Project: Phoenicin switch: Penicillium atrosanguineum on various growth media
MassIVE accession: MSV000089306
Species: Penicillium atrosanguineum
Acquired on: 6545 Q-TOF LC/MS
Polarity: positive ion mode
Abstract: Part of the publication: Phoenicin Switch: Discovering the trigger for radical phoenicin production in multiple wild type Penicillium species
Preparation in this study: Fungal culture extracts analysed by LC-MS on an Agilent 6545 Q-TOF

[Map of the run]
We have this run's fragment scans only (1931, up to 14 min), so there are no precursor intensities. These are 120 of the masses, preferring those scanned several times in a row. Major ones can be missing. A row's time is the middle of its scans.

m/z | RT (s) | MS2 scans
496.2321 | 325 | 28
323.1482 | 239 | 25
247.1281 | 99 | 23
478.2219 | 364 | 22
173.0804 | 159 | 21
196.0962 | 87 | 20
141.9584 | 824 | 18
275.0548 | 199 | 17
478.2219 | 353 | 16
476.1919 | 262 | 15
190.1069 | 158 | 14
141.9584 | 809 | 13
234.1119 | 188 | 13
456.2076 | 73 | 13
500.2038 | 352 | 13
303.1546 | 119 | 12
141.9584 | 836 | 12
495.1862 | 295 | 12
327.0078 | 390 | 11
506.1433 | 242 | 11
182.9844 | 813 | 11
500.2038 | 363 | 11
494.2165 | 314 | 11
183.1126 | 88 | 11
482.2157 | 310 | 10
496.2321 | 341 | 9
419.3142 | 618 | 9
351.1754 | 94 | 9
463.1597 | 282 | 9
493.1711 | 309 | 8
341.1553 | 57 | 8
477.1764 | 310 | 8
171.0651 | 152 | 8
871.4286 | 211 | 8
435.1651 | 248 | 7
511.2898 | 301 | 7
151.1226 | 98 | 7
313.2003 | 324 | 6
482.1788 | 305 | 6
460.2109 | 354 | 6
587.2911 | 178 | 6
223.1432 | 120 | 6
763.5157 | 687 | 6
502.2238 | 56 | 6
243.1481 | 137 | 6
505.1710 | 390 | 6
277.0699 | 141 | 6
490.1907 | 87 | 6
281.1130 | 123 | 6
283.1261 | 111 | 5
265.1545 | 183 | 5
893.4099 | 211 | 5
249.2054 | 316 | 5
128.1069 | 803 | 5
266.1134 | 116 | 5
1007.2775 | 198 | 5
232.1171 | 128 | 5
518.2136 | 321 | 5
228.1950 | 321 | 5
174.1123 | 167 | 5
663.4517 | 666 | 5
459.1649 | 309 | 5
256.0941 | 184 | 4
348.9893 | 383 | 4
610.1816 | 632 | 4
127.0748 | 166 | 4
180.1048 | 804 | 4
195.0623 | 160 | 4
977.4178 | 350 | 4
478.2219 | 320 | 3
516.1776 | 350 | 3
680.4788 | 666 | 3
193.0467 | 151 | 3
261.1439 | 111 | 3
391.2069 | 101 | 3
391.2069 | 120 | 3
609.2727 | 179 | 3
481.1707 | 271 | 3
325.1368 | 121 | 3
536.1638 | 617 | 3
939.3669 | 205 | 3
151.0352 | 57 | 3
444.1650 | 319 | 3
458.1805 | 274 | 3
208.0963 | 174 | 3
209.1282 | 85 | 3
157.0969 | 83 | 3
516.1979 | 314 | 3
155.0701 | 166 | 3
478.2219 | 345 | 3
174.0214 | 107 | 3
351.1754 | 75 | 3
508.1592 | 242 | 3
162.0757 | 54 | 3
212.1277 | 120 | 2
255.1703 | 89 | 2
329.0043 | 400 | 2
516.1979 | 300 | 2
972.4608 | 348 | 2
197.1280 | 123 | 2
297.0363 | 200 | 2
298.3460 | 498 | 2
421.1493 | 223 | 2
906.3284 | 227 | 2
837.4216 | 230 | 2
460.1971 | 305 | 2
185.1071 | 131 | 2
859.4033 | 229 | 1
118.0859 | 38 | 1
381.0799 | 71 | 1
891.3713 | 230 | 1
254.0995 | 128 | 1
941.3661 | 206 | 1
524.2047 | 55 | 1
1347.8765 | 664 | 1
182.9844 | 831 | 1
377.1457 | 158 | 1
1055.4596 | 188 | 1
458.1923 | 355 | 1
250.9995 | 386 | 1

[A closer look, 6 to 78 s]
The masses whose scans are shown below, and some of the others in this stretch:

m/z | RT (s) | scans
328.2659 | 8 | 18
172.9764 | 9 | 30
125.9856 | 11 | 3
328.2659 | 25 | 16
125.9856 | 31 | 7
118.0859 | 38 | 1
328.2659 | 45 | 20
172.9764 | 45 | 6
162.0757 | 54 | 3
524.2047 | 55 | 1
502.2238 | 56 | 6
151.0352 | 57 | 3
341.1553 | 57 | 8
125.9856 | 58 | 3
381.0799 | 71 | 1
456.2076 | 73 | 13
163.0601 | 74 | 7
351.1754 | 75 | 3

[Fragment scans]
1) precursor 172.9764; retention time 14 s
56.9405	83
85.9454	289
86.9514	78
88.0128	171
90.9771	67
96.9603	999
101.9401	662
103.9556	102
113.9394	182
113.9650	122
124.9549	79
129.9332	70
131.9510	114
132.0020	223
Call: Reads as inorganic or metal-containing ion.

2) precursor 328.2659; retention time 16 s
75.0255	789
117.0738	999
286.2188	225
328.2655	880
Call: Losses from the precursor: C3H6 to 286.2188. Tentative formulas, best first: C19H38NOS+ 0.29.

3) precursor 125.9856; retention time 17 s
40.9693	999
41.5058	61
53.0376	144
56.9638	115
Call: Reads as inorganic or metal-containing ion.

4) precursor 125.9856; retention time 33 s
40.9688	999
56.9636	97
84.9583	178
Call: Reads as inorganic or metal-containing ion.

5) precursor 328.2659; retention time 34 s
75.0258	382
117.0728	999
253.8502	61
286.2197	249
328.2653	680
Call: Ion C19H38NOS+; neutral C19H37NOS, RDBE 2; structure open.
Peaks:
  m/z 75.0258 C3H7S+
  m/z 117.0728 C6H13S+
  m/z 286.2197 C16H32NOS+ (C3H6 lost)
  m/z 328.2653 C19H38NOS+ precursor

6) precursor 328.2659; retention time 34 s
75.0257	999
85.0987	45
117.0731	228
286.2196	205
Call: Formula C19H37NOS ([M+H]+), rings plus double bonds: 2. No structure assigned.
Peaks:
  m/z 75.0257 C3H7S+
  m/z 117.0731 C6H13S+
  m/z 286.2196 C16H32NOS+ (C3H6 lost)

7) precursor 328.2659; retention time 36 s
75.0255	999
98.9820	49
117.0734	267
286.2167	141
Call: Tentative formulas, best first: C19H38NOS+ 0.32.

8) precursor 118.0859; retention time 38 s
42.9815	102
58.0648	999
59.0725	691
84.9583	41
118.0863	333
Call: Composition C5H12NO2+; not identified further. Likely class: Carboxylic acids and derivatives.
Peaks:
  m/z 58.0648 C3H8N+ (C2H4O2 lost)
  m/z 118.0863 C5H12NO2+ precursor

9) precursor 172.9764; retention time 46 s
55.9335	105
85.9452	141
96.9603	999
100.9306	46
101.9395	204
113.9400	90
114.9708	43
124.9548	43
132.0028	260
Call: Reads as inorganic or metal-containing ion.

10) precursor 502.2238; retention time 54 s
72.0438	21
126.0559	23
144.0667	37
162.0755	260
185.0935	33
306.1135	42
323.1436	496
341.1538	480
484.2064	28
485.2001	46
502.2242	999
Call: Ion C18H36N3O13+, likely [M+H]+ of C18H35N3O13; structure open. Likely class: Organooxygen compounds.
Possible structures for C18H35N3O13 [M+H]+ (probability):
  0.17 Chitintriose, NC(C=O)C(O)C(OC1OC(CO)C(OC2OC(CO)C(O)C(O)C2N)C(O)C1N)C(O)CO
  0.14 Glucosaminide, NC1C(OC2C(CO)OC(OC3C(CO)OC(O)C(N)C3O)C(N)C2O)OC(CO)C(O)C1O
  0.69 something else
Peaks:
  m/z 72.0438 C3H6NO+
  m/z 162.0755 C6H12NO4+
  m/z 306.1135 C7H20N3O10+
  m/z 323.1436 C12H23N2O8+
  m/z 341.1538 C12H25N2O9+
  m/z 502.2242 C18H36N3O13+ precursor

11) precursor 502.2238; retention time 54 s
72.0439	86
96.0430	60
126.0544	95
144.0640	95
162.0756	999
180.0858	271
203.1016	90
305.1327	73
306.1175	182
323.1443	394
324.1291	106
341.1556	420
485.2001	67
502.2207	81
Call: Ion C18H36N3O13+, likely [M+H]+ of C18H35N3O13; structure open. Likely class: Organooxygen compounds.
Possible structures for C18H35N3O13 [M+H]+ (probability):
  0.17 Chitintriose, NC(C=O)C(O)C(OC1OC(CO)C(OC2OC(CO)C(O)C(O)C2N)C(O)C1N)C(O)CO
  0.14 Glucosaminide, NC1C(OC2C(CO)OC(OC3C(CO)OC(O)C(N)C3O)C(N)C2O)OC(CO)C(O)C1O
  0.69 something else
Peaks:
  m/z 72.0439 C3H6NO+
  m/z 96.0430 C5H6NO+
  m/z 126.0544 C6H8NO2+
  m/z 144.0640 C6H10NO3+
  m/z 162.0756 C6H12NO4+
  m/z 180.0858 C6H14NO5+
  m/z 203.1016 C8H15N2O4+
  m/z 305.1327 C12H21N2O7+
  m/z 306.1175 C12H20NO8+
  m/z 323.1443 C12H23N2O8+
  m/z 324.1291 C12H22NO9+
  m/z 341.1556 C12H25N2O9+
  m/z 502.2207 C18H36N3O13+ precursor

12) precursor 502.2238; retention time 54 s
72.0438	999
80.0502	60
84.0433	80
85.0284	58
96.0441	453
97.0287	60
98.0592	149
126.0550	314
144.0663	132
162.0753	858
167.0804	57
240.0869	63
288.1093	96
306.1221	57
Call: Ion C18H36N3O13+, likely [M+H]+ of C18H35N3O13; structure open. Likely class: Organooxygen compounds.
Possible structures for C18H35N3O13 [M+H]+ (probability):
  0.11 Glucosaminide, NC1C(OC2C(CO)OC(OC3C(CO)OC(O)C(N)C3O)C(N)C2O)OC(CO)C(O)C1O
  0.07 Chitintriose, NC(C=O)C(O)C(OC1OC(CO)C(OC2OC(CO)C(O)C(O)C2N)C(O)C1N)C(O)CO
  0.82 something else
Peaks:
  m/z 72.0438 C3H6NO+
  m/z 80.0502 C5H6N+
  m/z 84.0433 C4H6NO+
  m/z 85.0284 C4H5O2+
  m/z 96.0441 C5H6NO+
  m/z 97.0287 C5H5O2+
  m/z 98.0592 C5H8NO+
  m/z 126.0550 C6H8NO2+
  m/z 162.0753 C6H12NO4+
  m/z 167.0804 C8H11N2O2+
  m/z 240.0869 C11H14NO5+

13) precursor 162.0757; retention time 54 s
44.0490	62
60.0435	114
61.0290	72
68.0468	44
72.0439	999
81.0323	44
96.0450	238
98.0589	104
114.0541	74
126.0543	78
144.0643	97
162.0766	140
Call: Composition C6H12NO4+; not identified further. Likely class: Organooxygen compounds. May be an in-source fragment.
Peaks:
  m/z 44.0490 C2H6N+
  m/z 60.0435 C2H6NO+
  m/z 61.0290 C2H5O2+
  m/z 72.0439 C3H6NO+ (C3H6O3 lost)
  m/z 81.0323 C5H5O+
  m/z 96.0450 C5H6NO+
  m/z 98.0589 C5H8NO+ (CH2O2 + H2O lost)
  m/z 114.0541 C5H8NO2+ (CH4O2 lost)
  m/z 126.0543 C6H8NO2+ (2 H2O lost)
  m/z 144.0643 C6H10NO3+ (H2O lost)
  m/z 162.0766 C6H12NO4+ precursor

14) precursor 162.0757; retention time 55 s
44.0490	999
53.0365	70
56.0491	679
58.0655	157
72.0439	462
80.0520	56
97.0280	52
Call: Composition C6H12NO4+; not identified further. May be an in-source fragment.
Peaks:
  m/z 44.0490 C2H6N+
  m/z 56.0491 C3H6N+
  m/z 58.0655 C3H8N+
  m/z 72.0439 C3H6NO+ (C3H6O3 lost)
  m/z 97.0280 C5H5O2+

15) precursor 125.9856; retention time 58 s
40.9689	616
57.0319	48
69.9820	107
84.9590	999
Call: Reads as calcium adduct ion (CaC3H4NO2+).

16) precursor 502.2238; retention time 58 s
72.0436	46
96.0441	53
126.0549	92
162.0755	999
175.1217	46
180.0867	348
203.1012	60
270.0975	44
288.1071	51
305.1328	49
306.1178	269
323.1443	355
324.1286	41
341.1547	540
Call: Ion C18H36N3O13+, likely [M+H]+ of C18H35N3O13; structure open. Likely class: Organooxygen compounds.
Possible structures for C18H35N3O13 [M+H]+ (probability):
  0.17 Chitintriose, NC(C=O)C(O)C(OC1OC(CO)C(OC2OC(CO)C(O)C(O)C2N)C(O)C1N)C(O)CO
  0.14 Glucosaminide, NC1C(OC2C(CO)OC(OC3C(CO)OC(O)C(N)C3O)C(N)C2O)OC(CO)C(O)C1O
  0.69 something else
Peaks:
  m/z 72.0436 C3H6NO+
  m/z 96.0441 C5H6NO+
  m/z 126.0549 C6H8NO2+
  m/z 162.0755 C6H12NO4+
  m/z 175.1217 C11H15N2+
  m/z 180.0867 C6H14NO5+
  m/z 203.1012 C8H15N2O4+
  m/z 270.0975 C12H16NO6+
  m/z 305.1328 C12H21N2O7+
  m/z 306.1178 C12H20NO8+
  m/z 323.1443 C12H23N2O8+
  m/z 324.1286 C12H22NO9+
  m/z 341.1547 C12H25N2O9+

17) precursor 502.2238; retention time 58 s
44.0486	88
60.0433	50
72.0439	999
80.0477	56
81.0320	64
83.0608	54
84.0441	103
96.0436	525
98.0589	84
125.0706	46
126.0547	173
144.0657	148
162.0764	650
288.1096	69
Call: Ion C18H36N3O13+, likely [M+H]+ of C18H35N3O13; structure open. Likely class: Organooxygen compounds.
Possible structures for C18H35N3O13 [M+H]+ (probability):
  0.11 Glucosaminide, NC1C(OC2C(CO)OC(OC3C(CO)OC(O)C(N)C3O)C(N)C2O)OC(CO)C(O)C1O
  0.07 Chitintriose, NC(C=O)C(O)C(OC1OC(CO)C(OC2OC(CO)C(O)C(O)C2N)C(O)C1N)C(O)CO
  0.82 something else
Peaks:
  m/z 44.0486 C2H6N+
  m/z 60.0433 C2H6NO+
  m/z 72.0439 C3H6NO+
  m/z 83.0608 C4H7N2+
  m/z 84.0441 C4H6NO+
  m/z 96.0436 C5H6NO+
  m/z 98.0589 C5H8NO+
  m/z 125.0706 C6H9N2O+
  m/z 126.0547 C6H8NO2+
  m/z 144.0657 C6H10NO3+
  m/z 162.0764 C6H12NO4+

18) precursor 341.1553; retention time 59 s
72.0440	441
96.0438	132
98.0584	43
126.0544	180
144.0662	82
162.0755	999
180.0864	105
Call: Composition C12H25N2O9+; not identified further. Likely class: Organooxygen compounds.
Peaks:
  m/z 72.0440 C3H6NO+
  m/z 96.0438 C5H6NO+
  m/z 126.0544 C6H8NO2+
  m/z 162.0755 C6H12NO4+
  m/z 180.0864 C6H14NO5+

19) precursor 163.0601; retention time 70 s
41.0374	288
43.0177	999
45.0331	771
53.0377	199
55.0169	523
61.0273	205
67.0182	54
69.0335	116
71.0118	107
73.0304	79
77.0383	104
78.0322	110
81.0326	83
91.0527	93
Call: Composition C6H11O5+; not identified further.
Peaks:
  m/z 41.0374 C3H5+
  m/z 43.0177 C2H3O+
  m/z 45.0331 C2H5O+
  m/z 53.0377 C4H5+
  m/z 55.0169 C3H3O+
  m/z 61.0273 C2H5O2+
  m/z 67.0182 C4H3O+
  m/z 69.0335 C4H5O+ (C2H6O4 lost)
  m/z 71.0118 C3H3O2+ (C3H8O3 lost)
  m/z 81.0326 C5H5O+

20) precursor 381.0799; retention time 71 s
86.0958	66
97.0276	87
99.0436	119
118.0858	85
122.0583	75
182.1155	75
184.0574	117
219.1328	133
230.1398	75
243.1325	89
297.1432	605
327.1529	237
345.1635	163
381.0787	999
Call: By mass alone: 118.0858 C5H12NO2+, 86.0958 C5H12N+.

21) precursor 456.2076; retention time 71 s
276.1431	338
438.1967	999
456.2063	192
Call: Ion C18H34NO12+, likely [M+H]+ of C18H33NO12; structure open.
Peaks:
  m/z 276.1431 C12H22NO6+
  m/z 438.1967 C18H32NO11+ (H2O lost)
  m/z 456.2063 C18H34NO12+ precursor

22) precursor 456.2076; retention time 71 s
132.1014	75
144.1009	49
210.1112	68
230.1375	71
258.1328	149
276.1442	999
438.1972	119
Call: Ion C18H34NO12+, likely [M+H]+ of C18H33NO12; structure open.
Possible structures for C18H33NO12 [M+H]+ (probability):
  0.23 CC(C)CC(NCC1(O)OCC(O)C(OC2OC(CO)C(O)C(O)C2O)C1O)C(=O)O
  0.13 CC(C)CC(NCC1(O)OC(CO)C(OC2OC(CO)C(O)C(O)C2O)C1O)C(=O)O
  0.64 something else
Peaks:
  m/z 132.1014 C6H14NO2+
  m/z 144.1009 C7H14NO2+
  m/z 210.1112 C11H16NO3+
  m/z 230.1375 C11H20NO4+
  m/z 258.1328 C12H20NO5+
  m/z 276.1442 C12H22NO6+
  m/z 438.1972 C18H32NO11+ (H2O lost)

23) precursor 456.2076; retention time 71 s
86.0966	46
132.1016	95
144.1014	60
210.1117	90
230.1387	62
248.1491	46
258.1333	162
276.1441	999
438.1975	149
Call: Ion C18H34NO12+, likely [M+H]+ of C18H33NO12; structure open.
Possible structures for C18H33NO12 [M+H]+ (probability):
  0.23 CC(C)CC(NCC1(O)OCC(O)C(OC2OC(CO)C(O)C(O)C2O)C1O)C(=O)O
  0.13 CC(C)CC(NCC1(O)OC(CO)C(OC2OC(CO)C(O)C(O)C2O)C1O)C(=O)O
  0.64 something else
Peaks:
  m/z 86.0966 C5H12N+
  m/z 132.1016 C6H14NO2+
  m/z 144.1014 C7H14NO2+
  m/z 210.1117 C11H16NO3+
  m/z 230.1387 C11H20NO4+
  m/z 248.1491 C11H22NO5+
  m/z 258.1333 C12H20NO5+
  m/z 276.1441 C12H22NO6+
  m/z 438.1975 C18H32NO11+ (H2O lost)

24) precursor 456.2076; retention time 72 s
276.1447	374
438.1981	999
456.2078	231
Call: Ion C18H34NO12+, likely [M+H]+ of C18H33NO12; structure open.
Peaks:
  m/z 276.1447 C12H22NO6+
  m/z 438.1981 C18H32NO11+ (H2O lost)
  m/z 456.2078 C18H34NO12+ precursor

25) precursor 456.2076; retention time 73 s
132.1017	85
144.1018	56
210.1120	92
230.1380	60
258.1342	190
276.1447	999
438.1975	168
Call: Ion C18H34NO12+, likely [M+H]+ of C18H33NO12; structure open.
Possible structures for C18H33NO12 [M+H]+ (probability):
  0.23 CC(C)CC(NCC1(O)OCC(O)C(OC2OC(CO)C(O)C(O)C2O)C1O)C(=O)O
  0.13 CC(C)CC(NCC1(O)OC(CO)C(OC2OC(CO)C(O)C(O)C2O)C1O)C(=O)O
  0.64 something else
Peaks:
  m/z 132.1017 C6H14NO2+
  m/z 144.1018 C7H14NO2+
  m/z 210.1120 C11H16NO3+
  m/z 230.1380 C11H20NO4+
  m/z 258.1342 C12H20NO5+
  m/z 276.1447 C12H22NO6+
  m/z 438.1975 C18H32NO11+ (H2O lost)

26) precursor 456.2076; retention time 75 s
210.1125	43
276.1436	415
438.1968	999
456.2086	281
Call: Ion C18H34NO12+, likely [M+H]+ of C18H33NO12; structure open.
Peaks:
  m/z 210.1125 C11H16NO3+
  m/z 276.1436 C12H22NO6+
  m/z 438.1968 C18H32NO11+ (H2O lost)
  m/z 456.2086 C18H34NO12+ precursor

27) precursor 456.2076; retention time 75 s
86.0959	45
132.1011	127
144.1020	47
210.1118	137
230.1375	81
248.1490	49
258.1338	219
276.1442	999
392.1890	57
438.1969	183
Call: Ion C18H34NO12+, likely [M+H]+ of C18H33NO12; structure open.
Possible structures for C18H33NO12 [M+H]+ (probability):
  0.23 CC(C)CC(NCC1(O)OCC(O)C(OC2OC(CO)C(O)C(O)C2O)C1O)C(=O)O
  0.13 CC(C)CC(NCC1(O)OC(CO)C(OC2OC(CO)C(O)C(O)C2O)C1O)C(=O)O
  0.64 something else
Peaks:
  m/z 86.0959 C5H12N+
  m/z 132.1011 C6H14NO2+
  m/z 144.1020 C7H14NO2+
  m/z 210.1118 C11H16NO3+
  m/z 230.1375 C11H20NO4+
  m/z 248.1490 C11H22NO5+
  m/z 258.1338 C12H20NO5+
  m/z 276.1442 C12H22NO6+
  m/z 392.1890 C17H30NO9+ (CH2O2 + H2O lost)
  m/z 438.1969 C18H32NO11+ (H2O lost)

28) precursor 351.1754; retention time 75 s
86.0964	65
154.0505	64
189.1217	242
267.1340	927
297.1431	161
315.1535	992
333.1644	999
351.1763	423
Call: Ion C14H27N2O8+, likely [M+H]+ of C14H26N2O8; structure open. Likely class: Carboxylic acids and derivatives.
Possible structures for C14H26N2O8 [M+H]+ (probability):
  0.09 CC(C)CC(NC(=O)CNCC(=O)C(O)C(O)C(O)CO)C(=O)O (in silico)
  0.08 CC(C)CC(NC(=O)CNC(C=O)C(O)C(O)C(O)CO)C(=O)O (in silico)
  0.83 something else
Peaks:
  m/z 86.0964 C5H12N+
  m/z 189.1217 C8H17N2O3+
  m/z 267.1340 C13H19N2O4+
  m/z 297.1431 C14H21N2O5+ (3 H2O lost)
  m/z 315.1535 C14H23N2O6+ (2 H2O lost)
  m/z 333.1644 C14H25N2O7+ (H2O lost)
  m/z 351.1763 C14H27N2O8+ precursor

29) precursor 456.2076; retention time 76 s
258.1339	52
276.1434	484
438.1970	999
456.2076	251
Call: Ion C18H34NO12+, likely [M+H]+ of C18H33NO12; structure open.
Peaks:
  m/z 258.1339 C12H20NO5+
  m/z 276.1434 C12H22NO6+
  m/z 438.1970 C18H32NO11+ (H2O lost)
  m/z 456.2076 C18H34NO12+ precursor

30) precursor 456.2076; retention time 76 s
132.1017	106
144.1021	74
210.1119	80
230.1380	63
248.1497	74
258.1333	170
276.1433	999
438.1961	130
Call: Ion C18H34NO12+, likely [M+H]+ of C18H33NO12; structure open.
Possible structures for C18H33NO12 [M+H]+ (probability):
  0.23 CC(C)CC(NCC1(O)OCC(O)C(OC2OC(CO)C(O)C(O)C2O)C1O)C(=O)O
  0.13 CC(C)CC(NCC1(O)OC(CO)C(OC2OC(CO)C(O)C(O)C2O)C1O)C(=O)O
  0.64 something else
Peaks:
  m/z 132.1017 C6H14NO2+
  m/z 144.1021 C7H14NO2+
  m/z 210.1119 C11H16NO3+
  m/z 230.1380 C11H20NO4+
  m/z 248.1497 C11H22NO5+
  m/z 258.1333 C12H20NO5+
  m/z 276.1433 C12H22NO6+
  m/z 438.1961 C18H32NO11+ (H2O lost)

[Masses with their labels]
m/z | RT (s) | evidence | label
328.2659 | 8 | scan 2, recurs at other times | unknown (perhaps background, or a peak's tail)
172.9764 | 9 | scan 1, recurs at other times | probably an inorganic or metal-containing ion (perhaps background, or a peak's tail)
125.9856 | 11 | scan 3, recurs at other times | probably an inorganic or metal-containing ion (perhaps background, or a peak's tail)
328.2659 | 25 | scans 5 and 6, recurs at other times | probably C19H37NOS [M+H]+ (perhaps background, or a peak's tail)
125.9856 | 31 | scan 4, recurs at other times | probably an inorganic or metal-containing ion (perhaps background, or a peak's tail)
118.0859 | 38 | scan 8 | C5H12NO2+
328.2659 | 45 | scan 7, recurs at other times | unknown (perhaps background, or a peak's tail)
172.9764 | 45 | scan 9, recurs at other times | probably an inorganic or metal-containing ion (perhaps background, or a peak's tail)
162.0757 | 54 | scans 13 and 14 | C6H12NO4+
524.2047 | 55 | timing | probably [M+Na]+ of the molecule that gives 502.2238 (C18H35N3O13)
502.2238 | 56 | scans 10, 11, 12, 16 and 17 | probably C18H35N3O13 [M+H]+
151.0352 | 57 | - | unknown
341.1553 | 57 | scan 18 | C12H25N2O9+
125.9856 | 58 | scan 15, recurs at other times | probably a calcium adduct ion (perhaps background, or a peak's tail)
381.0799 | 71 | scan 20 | unknown
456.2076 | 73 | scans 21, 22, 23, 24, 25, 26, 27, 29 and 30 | probably C18H33NO12 [M+H]+
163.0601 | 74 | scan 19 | C6H11O5+
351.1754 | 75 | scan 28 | probably C14H26N2O8 [M+H]+

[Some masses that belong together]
- At 56 s, 2 masses probably come from one molecule, C18H35N3O13: 502.2238 [M+H]+ and 524.2047 [M+Na]+.